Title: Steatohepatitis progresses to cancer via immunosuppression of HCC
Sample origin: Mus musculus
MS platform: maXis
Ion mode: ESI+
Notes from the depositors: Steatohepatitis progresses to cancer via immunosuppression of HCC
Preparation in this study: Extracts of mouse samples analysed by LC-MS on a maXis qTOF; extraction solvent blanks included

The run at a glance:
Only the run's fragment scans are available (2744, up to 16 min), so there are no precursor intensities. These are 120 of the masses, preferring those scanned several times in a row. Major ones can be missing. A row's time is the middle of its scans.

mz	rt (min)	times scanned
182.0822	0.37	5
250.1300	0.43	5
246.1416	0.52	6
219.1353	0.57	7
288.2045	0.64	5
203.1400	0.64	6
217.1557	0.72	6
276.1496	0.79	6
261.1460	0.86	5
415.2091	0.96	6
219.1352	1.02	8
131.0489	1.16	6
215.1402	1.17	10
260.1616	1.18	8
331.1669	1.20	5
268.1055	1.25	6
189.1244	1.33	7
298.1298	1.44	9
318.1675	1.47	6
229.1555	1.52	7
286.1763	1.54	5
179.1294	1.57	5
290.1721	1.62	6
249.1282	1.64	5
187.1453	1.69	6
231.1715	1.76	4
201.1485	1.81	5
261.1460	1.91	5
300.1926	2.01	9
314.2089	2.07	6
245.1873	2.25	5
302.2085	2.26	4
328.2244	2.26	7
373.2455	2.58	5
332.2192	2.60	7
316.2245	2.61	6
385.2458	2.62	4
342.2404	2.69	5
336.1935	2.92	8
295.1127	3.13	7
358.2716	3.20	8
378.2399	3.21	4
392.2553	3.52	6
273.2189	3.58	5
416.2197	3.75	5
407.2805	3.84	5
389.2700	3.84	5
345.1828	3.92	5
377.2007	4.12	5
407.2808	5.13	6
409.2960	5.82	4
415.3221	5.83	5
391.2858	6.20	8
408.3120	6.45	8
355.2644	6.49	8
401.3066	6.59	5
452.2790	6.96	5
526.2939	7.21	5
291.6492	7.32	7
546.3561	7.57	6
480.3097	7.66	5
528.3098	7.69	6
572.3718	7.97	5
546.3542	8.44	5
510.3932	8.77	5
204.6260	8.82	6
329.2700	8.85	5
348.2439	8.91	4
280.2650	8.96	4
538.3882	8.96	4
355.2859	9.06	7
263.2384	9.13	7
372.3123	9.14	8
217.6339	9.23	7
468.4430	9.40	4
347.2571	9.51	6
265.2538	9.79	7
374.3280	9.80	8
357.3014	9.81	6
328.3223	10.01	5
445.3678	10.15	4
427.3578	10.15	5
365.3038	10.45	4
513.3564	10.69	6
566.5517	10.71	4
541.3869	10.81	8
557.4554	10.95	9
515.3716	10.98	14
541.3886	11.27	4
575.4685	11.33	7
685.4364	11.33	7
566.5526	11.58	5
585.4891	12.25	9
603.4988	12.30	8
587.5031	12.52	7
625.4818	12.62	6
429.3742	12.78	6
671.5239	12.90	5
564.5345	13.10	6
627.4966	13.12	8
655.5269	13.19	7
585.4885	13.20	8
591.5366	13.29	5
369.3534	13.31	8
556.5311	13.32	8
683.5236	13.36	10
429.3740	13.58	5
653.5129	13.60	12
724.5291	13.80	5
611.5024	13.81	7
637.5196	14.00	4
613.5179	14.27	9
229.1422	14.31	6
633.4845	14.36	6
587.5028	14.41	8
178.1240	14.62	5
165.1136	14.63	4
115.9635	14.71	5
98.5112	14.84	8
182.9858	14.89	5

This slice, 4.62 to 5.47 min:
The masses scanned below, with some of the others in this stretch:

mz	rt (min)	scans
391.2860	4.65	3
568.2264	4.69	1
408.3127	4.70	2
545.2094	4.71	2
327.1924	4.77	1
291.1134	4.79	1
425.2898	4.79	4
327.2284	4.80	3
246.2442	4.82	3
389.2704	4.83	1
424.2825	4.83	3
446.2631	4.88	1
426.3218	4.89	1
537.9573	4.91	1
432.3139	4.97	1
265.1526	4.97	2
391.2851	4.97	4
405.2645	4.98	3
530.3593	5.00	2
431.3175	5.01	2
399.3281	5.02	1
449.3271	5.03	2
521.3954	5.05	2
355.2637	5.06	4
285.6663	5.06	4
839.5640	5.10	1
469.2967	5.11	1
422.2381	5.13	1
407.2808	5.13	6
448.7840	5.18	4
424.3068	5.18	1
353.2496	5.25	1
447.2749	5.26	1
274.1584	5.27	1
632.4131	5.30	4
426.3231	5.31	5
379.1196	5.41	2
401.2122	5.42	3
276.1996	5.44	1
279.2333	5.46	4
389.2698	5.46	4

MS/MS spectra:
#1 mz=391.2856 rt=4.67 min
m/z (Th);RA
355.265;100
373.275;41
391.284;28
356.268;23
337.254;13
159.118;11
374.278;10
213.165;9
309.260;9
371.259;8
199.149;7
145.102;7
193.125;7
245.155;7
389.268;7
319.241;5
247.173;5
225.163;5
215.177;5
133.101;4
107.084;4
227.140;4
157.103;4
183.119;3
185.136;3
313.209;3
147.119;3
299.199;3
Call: Composition C24H39O4+; not identified further. Class: Steroids and steroid derivatives.
Peak formulas, by exact mass: 133.101 C10H13+; 145.102 C11H13+; 199.149 C15H19+; 245.155 C16H21O2+; 319.241 C24H31+; 337.254 C24H33O+; 355.265 C24H35O2+; 373.275 C24H37O3+; 391.284 precursor

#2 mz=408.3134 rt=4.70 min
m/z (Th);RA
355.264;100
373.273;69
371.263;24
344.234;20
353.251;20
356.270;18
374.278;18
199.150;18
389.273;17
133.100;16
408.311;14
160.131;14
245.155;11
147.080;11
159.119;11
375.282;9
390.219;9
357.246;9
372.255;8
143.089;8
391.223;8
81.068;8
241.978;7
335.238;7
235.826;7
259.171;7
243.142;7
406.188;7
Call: Composition C24H42NO4+; not identified further. Class: Steroids and steroid derivatives.
Peak formulas, by exact mass: 133.100 C10H13+; 147.080 C10H11O+; 344.234 C22H32O3+•; 355.264 C24H35O2+; 373.273 C24H37O3+; 408.311 precursor
Structure candidates for C24H38O4 [M+NH4]+, most likely first: 3a,7k-chenodeoxy-cholic-acid, CC(CCC(=O)O)C1CCC2C3C(=O)CC4CC(O)CCC4(C)C3CCC12C, p=0.26; 7alpha-hydroxy-3-oxo-5beta-cholan-24-oate, CC(CCC(=O)O)C1CCC2C3C(O)CC4CC(=O)CCC4(C)C3CCC12C, p=0.13; 12alpha-hydroxy-3-oxo-5beta-cholan-24-oate, CC(CCC(=O)O)C1CCC2C3CCC4CC(=O)CCC4(C)C3CC(O)C12C, p=0.03; other, p=0.58

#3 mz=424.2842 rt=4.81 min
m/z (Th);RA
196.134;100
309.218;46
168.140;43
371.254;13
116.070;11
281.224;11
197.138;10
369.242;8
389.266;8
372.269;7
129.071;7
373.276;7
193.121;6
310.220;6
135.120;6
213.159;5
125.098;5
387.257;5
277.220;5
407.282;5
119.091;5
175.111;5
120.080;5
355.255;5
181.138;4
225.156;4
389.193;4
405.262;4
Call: C22H38N3O5+; most likely C22H37N3O5 as [M+H]+. No structure assigned.
Peak formulas, by exact mass: 116.070 C5H10NO2+; 120.080 C8H10N+; 175.111 C12H15O+; 193.121 C12H17O2+; 196.134 C11H18NO2+; 213.159 C11H21N2O2+; 281.224 C21H29+; 309.218 C17H29N2O3+; 371.254 C19H35N2O5+

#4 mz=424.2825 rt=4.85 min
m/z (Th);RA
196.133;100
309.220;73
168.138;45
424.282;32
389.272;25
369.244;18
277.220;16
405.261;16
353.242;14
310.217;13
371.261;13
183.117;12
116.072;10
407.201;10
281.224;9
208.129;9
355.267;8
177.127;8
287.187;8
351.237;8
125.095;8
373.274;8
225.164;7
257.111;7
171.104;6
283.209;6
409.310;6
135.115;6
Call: C22H38N3O5+; most likely C22H37N3O5 as [M+H]+. No structure assigned.
Peak formulas, by exact mass: 168.138 C10H18NO+; 177.127 C12H17O+; 183.117 C14H15+; 196.133 C11H18NO2+; 208.129 C7H18N3O4+; 225.164 C17H21+; 281.224 C16H29N2O2+; 309.220 C20H27N3+•; 310.217 C21H28NO+; 353.242 C19H33N2O4+; 405.261 C22H35N3O4+•; 424.282 precursor

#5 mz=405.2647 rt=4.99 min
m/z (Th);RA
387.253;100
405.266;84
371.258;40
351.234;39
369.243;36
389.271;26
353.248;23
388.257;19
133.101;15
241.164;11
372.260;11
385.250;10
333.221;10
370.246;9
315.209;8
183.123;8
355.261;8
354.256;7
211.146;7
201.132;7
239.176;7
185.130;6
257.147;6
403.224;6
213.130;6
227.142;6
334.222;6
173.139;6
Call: Composition C24H37O5+; not identified further. Class: Steroids and steroid derivatives.
Peak formulas, by exact mass: 133.101 C10H13+; 227.142 C16H19O+; 315.209 C24H27+; 333.221 C24H29O+; 351.234 C24H31O2+; 369.243 C24H33O3+; 387.253 C24H35O4+; 405.266 precursor

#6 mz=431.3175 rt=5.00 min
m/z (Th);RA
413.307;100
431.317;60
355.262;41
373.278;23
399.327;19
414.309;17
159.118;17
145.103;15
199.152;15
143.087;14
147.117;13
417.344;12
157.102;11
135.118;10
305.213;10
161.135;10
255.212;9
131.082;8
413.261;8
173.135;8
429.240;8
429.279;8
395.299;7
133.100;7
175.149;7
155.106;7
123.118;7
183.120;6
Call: Composition C27H43O4+; not identified further.
Peak formulas, by exact mass: 123.118 C9H15+; 133.100 C10H13+; 135.118 C10H15+; 147.117 C11H15+; 155.106 C9H15O2+; 157.102 C12H13+; 175.149 C13H19+; 255.212 C19H27+; 305.213 C19H29O3+; 355.262 C24H35O2+; 413.307 C27H41O3+; 431.317 precursor

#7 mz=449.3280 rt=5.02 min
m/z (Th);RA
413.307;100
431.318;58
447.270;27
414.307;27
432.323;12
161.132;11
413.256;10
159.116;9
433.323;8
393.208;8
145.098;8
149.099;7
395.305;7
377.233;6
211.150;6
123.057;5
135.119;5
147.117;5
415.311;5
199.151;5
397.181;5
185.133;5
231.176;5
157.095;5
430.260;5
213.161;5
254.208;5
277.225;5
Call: Composition C27H45O5+; not identified further. Class: Steroids and steroid derivatives.
Peak formulas, by exact mass: 147.117 C11H15+; 159.116 C12H15+; 161.132 C12H17+; 185.133 C14H17+; 231.176 C16H23O+; 377.233 C22H33O5+; 413.307 C27H41O3+; 431.318 C27H43O4+

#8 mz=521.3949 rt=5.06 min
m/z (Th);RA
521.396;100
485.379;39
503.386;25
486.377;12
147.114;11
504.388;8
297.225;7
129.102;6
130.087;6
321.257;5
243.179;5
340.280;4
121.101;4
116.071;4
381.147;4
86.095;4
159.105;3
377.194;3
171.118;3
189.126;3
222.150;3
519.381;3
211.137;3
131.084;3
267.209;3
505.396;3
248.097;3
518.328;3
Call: C30H53N2O5+; most likely C30H52N2O5 as [M+H]+. No structure assigned.

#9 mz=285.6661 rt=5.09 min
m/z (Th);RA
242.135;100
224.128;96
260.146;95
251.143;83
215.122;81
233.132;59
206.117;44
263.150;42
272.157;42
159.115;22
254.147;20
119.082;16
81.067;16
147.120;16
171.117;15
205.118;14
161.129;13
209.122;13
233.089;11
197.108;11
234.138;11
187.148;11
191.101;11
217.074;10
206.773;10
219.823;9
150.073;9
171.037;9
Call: No annotation.

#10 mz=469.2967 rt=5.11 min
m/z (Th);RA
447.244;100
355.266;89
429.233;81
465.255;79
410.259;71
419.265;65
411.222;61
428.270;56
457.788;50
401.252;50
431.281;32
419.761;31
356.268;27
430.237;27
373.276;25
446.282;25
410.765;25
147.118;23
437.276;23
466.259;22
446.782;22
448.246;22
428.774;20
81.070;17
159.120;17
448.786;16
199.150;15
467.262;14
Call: By mass alone: 147.118 C11H15+, 81.070 C6H9+.

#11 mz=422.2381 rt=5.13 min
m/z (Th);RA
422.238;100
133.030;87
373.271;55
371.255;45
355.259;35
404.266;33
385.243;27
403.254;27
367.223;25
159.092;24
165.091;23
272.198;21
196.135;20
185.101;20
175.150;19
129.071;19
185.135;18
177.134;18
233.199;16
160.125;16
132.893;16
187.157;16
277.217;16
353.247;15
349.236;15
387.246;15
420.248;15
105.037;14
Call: By mass alone: 129.071 C10H9+.

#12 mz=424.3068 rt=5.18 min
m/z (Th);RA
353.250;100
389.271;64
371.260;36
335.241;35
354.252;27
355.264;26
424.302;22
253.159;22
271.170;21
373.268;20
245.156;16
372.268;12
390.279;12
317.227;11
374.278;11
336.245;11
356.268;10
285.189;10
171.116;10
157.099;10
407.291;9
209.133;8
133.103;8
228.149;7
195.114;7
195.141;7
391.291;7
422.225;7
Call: Likely 7-Ketodeoxycholic acid, CC(CCC(=O)O)C1CCC2C3C(=O)CC4CC(O)CCC4(C)C3CC(O)C12C or a close isomer (C24H38O5, [M+NH4]+). Class: Steroids and steroid derivatives.
Peak formulas, by exact mass: 171.116 C13H15+; 209.133 C16H17+; 353.250 C24H33O2+; 371.260 C24H35O3+; 372.268 C24H36O3+•; 389.271 C24H37O4+; 390.279 C24H38O4+•; 424.302 precursor
Structure candidates for C24H38O5 [M+NH4]+, most likely first: 7-Ketodeoxycholic acid, CC(CCC(=O)O)C1CCC2C3C(=O)CC4CC(O)CCC4(C)C3CC(O)C12C, p=0.44; other, p=0.56

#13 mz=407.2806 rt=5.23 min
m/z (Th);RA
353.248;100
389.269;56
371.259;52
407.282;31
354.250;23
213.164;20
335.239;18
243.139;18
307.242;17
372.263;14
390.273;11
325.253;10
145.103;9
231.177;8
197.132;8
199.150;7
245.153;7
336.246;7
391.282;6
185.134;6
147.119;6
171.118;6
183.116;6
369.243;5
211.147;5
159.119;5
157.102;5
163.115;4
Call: Appears at about the same time as scan 12, and together they fit one molecule, C24H38O5, as [M+NH4]+ there and [M+H]+ here. Without that clue: [M+H]+ of C24H38O5. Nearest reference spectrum 3-alpha-7-beta-12-keto, CC(CCC(=O)O)C1CCC2C3C(O)CC4CC(O)CCC4(C)C3CC(=O)C12C; the fit is partial, so an isomer is as likely.
Peak formulas, by exact mass: 157.102 C12H13+; 183.116 C14H15+; 197.132 C15H17+; 211.147 C16H19+; 213.164 C16H21+; 245.153 C16H21O2+; 307.242 C23H31+; 325.253 C23H33O+; 335.239 C24H31O+; 353.248 C24H33O2+; 371.259 C24H35O3+; 389.269 C24H37O4+; 407.282 precursor

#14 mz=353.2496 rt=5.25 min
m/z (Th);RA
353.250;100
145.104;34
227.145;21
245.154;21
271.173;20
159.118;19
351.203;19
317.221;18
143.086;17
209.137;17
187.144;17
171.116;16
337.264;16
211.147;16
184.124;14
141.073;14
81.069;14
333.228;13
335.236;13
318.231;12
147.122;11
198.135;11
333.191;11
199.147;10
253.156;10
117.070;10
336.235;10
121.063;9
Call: Tentative composition C24H33O2+. May be an in-source fragment.

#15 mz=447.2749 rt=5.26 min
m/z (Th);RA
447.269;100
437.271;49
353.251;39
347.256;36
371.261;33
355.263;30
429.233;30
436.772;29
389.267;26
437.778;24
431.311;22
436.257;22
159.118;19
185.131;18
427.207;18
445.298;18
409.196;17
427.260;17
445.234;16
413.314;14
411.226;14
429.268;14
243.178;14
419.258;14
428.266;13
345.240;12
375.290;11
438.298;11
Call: Tentative composition C24H40NaO6+. This ion alone may not settle the call.

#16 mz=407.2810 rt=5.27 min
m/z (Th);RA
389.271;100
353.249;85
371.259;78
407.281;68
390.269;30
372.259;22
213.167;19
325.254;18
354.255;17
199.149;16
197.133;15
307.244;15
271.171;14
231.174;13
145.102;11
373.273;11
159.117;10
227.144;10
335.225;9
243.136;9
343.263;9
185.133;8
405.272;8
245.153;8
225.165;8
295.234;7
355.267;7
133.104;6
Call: Comes out with scan 12, and the two masses fit one molecule, C24H38O5, as [M+NH4]+ there and [M+H]+ here. That would make the ion C24H39O5+.
Peak formulas, by exact mass: 159.117 C12H15+; 185.133 C14H17+; 197.133 C15H17+; 199.149 C15H19+; 231.174 C16H23O+; 245.153 C16H21O2+; 307.244 C23H31+; 325.254 C23H33O+; 343.263 C23H35O2+; 353.249 C24H33O2+; 371.259 C24H35O3+; 389.271 C24H37O4+; 407.281 precursor

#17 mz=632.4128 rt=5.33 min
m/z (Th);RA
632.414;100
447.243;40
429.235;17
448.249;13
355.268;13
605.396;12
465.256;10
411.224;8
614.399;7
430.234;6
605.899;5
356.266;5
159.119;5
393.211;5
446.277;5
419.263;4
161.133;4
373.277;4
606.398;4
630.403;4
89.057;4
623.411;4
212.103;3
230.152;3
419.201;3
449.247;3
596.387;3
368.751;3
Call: Neutral losses: H2O to 614.399. By mass alone: 161.133 C12H17+.

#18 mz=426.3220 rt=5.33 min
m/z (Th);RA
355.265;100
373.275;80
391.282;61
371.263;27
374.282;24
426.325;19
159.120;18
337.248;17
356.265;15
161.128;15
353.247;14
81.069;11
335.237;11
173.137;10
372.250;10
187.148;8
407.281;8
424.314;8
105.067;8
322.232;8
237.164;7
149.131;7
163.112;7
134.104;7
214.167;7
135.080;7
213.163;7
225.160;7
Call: C24H44NO5+; most likely C24H40O5 as [M+NH4]+. No structure assigned.
Peak formulas, by exact mass: 81.069 C6H9+; 135.080 C9H11O+; 163.112 C11H15O+; 187.148 C14H19+; 213.163 C16H21+; 355.265 C24H35O2+; 373.275 C24H37O3+; 374.282 C24H38O3+•; 391.282 C24H39O4+; 426.325 precursor
Structure candidates for C24H40O5 [M+NH4]+, most likely first: Muricholic acid, CC(CCC(=O)O)C1CCC2C3C(O)C(O)C4CC(O)CCC4(C)C3CCC12C, p=0.13; 3alpha,11beta,12beta-Trihydroxy-5beta-cholan-24-oic Acid, CC(CCC(=O)O)C1CCC2C3CCC4CC(O)CCC4(C)C3C(O)C(O)C12C, p=0.05; 3a,4b,12a-Trihydroxy-5b-cholanoic acid, CC(CCC(=O)O)C1CCC2C3CCC4C(O)C(O)CCC4(C)C3CC(O)C12C, p=0.04; avicholic acid, CC(CCC(=O)O)C1C(O)CC2C3C(O)CC4CC(O)CCC4(C)C3CCC21C, p=0.04; 1beta,3alpha,7alpha-Trihydroxy-5beta-cholan-24-oic Acid, CC(CCC(=O)O)C1CCC2C3C(O)CC4CC(O)CC(O)C4(C)C3CCC12C, p=0.04; other, p=0.70

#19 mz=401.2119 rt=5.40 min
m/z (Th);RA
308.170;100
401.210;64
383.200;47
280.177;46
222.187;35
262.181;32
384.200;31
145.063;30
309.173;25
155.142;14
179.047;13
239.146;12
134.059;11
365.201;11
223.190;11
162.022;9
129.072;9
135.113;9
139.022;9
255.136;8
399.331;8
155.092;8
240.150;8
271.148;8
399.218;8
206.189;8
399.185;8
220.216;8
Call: C19H33N2O5S+; most likely C19H32N2O5S as [M+H]+. No structure assigned.
Peak formulas, by exact mass: 129.072 C7H13S+; 134.059 C8H8NO+; 135.113 C5H15N2O2+; 139.022 C7H7OS+; 155.142 C10H19O+; 162.022 C5H8NO3S+; 179.047 C5H11N2O3S+; 206.189 C14H24N+; 239.146 C14H23OS+; 262.181 C16H24NO2+; 271.148 C13H23N2O2S+; 280.177 C15H24N2O3+•; 308.170 C17H26NO2S+; 383.200 C19H31N2O4S+; 401.210 precursor

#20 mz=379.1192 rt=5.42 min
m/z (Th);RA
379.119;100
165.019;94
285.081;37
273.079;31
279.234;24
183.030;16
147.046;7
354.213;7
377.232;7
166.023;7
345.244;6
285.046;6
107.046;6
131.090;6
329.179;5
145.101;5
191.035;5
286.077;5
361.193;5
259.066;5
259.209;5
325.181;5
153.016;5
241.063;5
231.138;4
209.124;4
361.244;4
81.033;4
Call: Tentative composition C22H19O6+.

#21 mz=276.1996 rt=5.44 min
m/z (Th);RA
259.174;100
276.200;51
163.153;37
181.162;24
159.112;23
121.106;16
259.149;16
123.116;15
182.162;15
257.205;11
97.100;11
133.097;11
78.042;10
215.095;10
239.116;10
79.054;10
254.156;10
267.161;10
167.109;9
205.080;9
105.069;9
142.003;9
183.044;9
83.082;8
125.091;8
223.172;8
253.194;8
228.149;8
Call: By mass alone: 97.100 C7H13+.

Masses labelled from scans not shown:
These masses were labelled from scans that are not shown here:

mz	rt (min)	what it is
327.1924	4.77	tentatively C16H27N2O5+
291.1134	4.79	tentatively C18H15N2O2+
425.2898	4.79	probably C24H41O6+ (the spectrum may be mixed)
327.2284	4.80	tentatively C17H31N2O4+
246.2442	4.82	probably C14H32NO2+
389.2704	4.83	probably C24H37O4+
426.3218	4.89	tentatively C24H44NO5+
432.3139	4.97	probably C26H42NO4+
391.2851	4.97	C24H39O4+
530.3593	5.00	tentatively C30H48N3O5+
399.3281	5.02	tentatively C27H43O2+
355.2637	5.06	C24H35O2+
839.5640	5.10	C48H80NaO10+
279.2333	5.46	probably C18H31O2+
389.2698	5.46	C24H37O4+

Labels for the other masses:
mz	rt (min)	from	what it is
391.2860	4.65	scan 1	C24H39O4+
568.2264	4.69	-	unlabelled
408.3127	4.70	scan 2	C24H42NO4+
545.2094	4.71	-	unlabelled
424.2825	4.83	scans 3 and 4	probably C22H37N3O5 [M+H]+
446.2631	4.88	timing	probably [M+Na]+ of the molecule that gives 424.2825 (C22H37N3O5)
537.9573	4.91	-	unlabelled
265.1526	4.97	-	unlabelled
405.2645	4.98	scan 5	C24H37O5+
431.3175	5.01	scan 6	C27H43O4+
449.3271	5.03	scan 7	C27H45O5+
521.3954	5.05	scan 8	probably C30H52N2O5 [M+H]+
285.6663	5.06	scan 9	unlabelled
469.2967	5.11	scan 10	unlabelled
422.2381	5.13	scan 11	unlabelled
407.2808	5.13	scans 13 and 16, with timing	tentatively 3-alpha-7-beta-12-keto or an isomer, C24H38O5 [M+H]+, though it may just be [M+H]+ of the molecule that gives 424.3068 (likely 7-Ketodeoxycholic acid or an isomer)
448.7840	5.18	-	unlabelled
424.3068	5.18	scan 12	likely 7-Ketodeoxycholic acid or an isomer, C24H38O5 [M+NH4]+
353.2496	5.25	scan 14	tentatively C24H33O2+
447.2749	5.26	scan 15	tentatively C24H40NaO6+
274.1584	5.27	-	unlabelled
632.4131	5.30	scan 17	unlabelled
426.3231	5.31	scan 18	probably C24H40O5 [M+NH4]+
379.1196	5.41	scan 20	tentatively C22H19O6+
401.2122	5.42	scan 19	probably C19H32N2O5S [M+H]+
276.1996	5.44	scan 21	unlabelled

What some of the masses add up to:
- At 4.83 min, 2 masses probably come from one molecule, C22H37N3O5: 424.2825 [M+H]+ and 446.2631 [M+Na]+.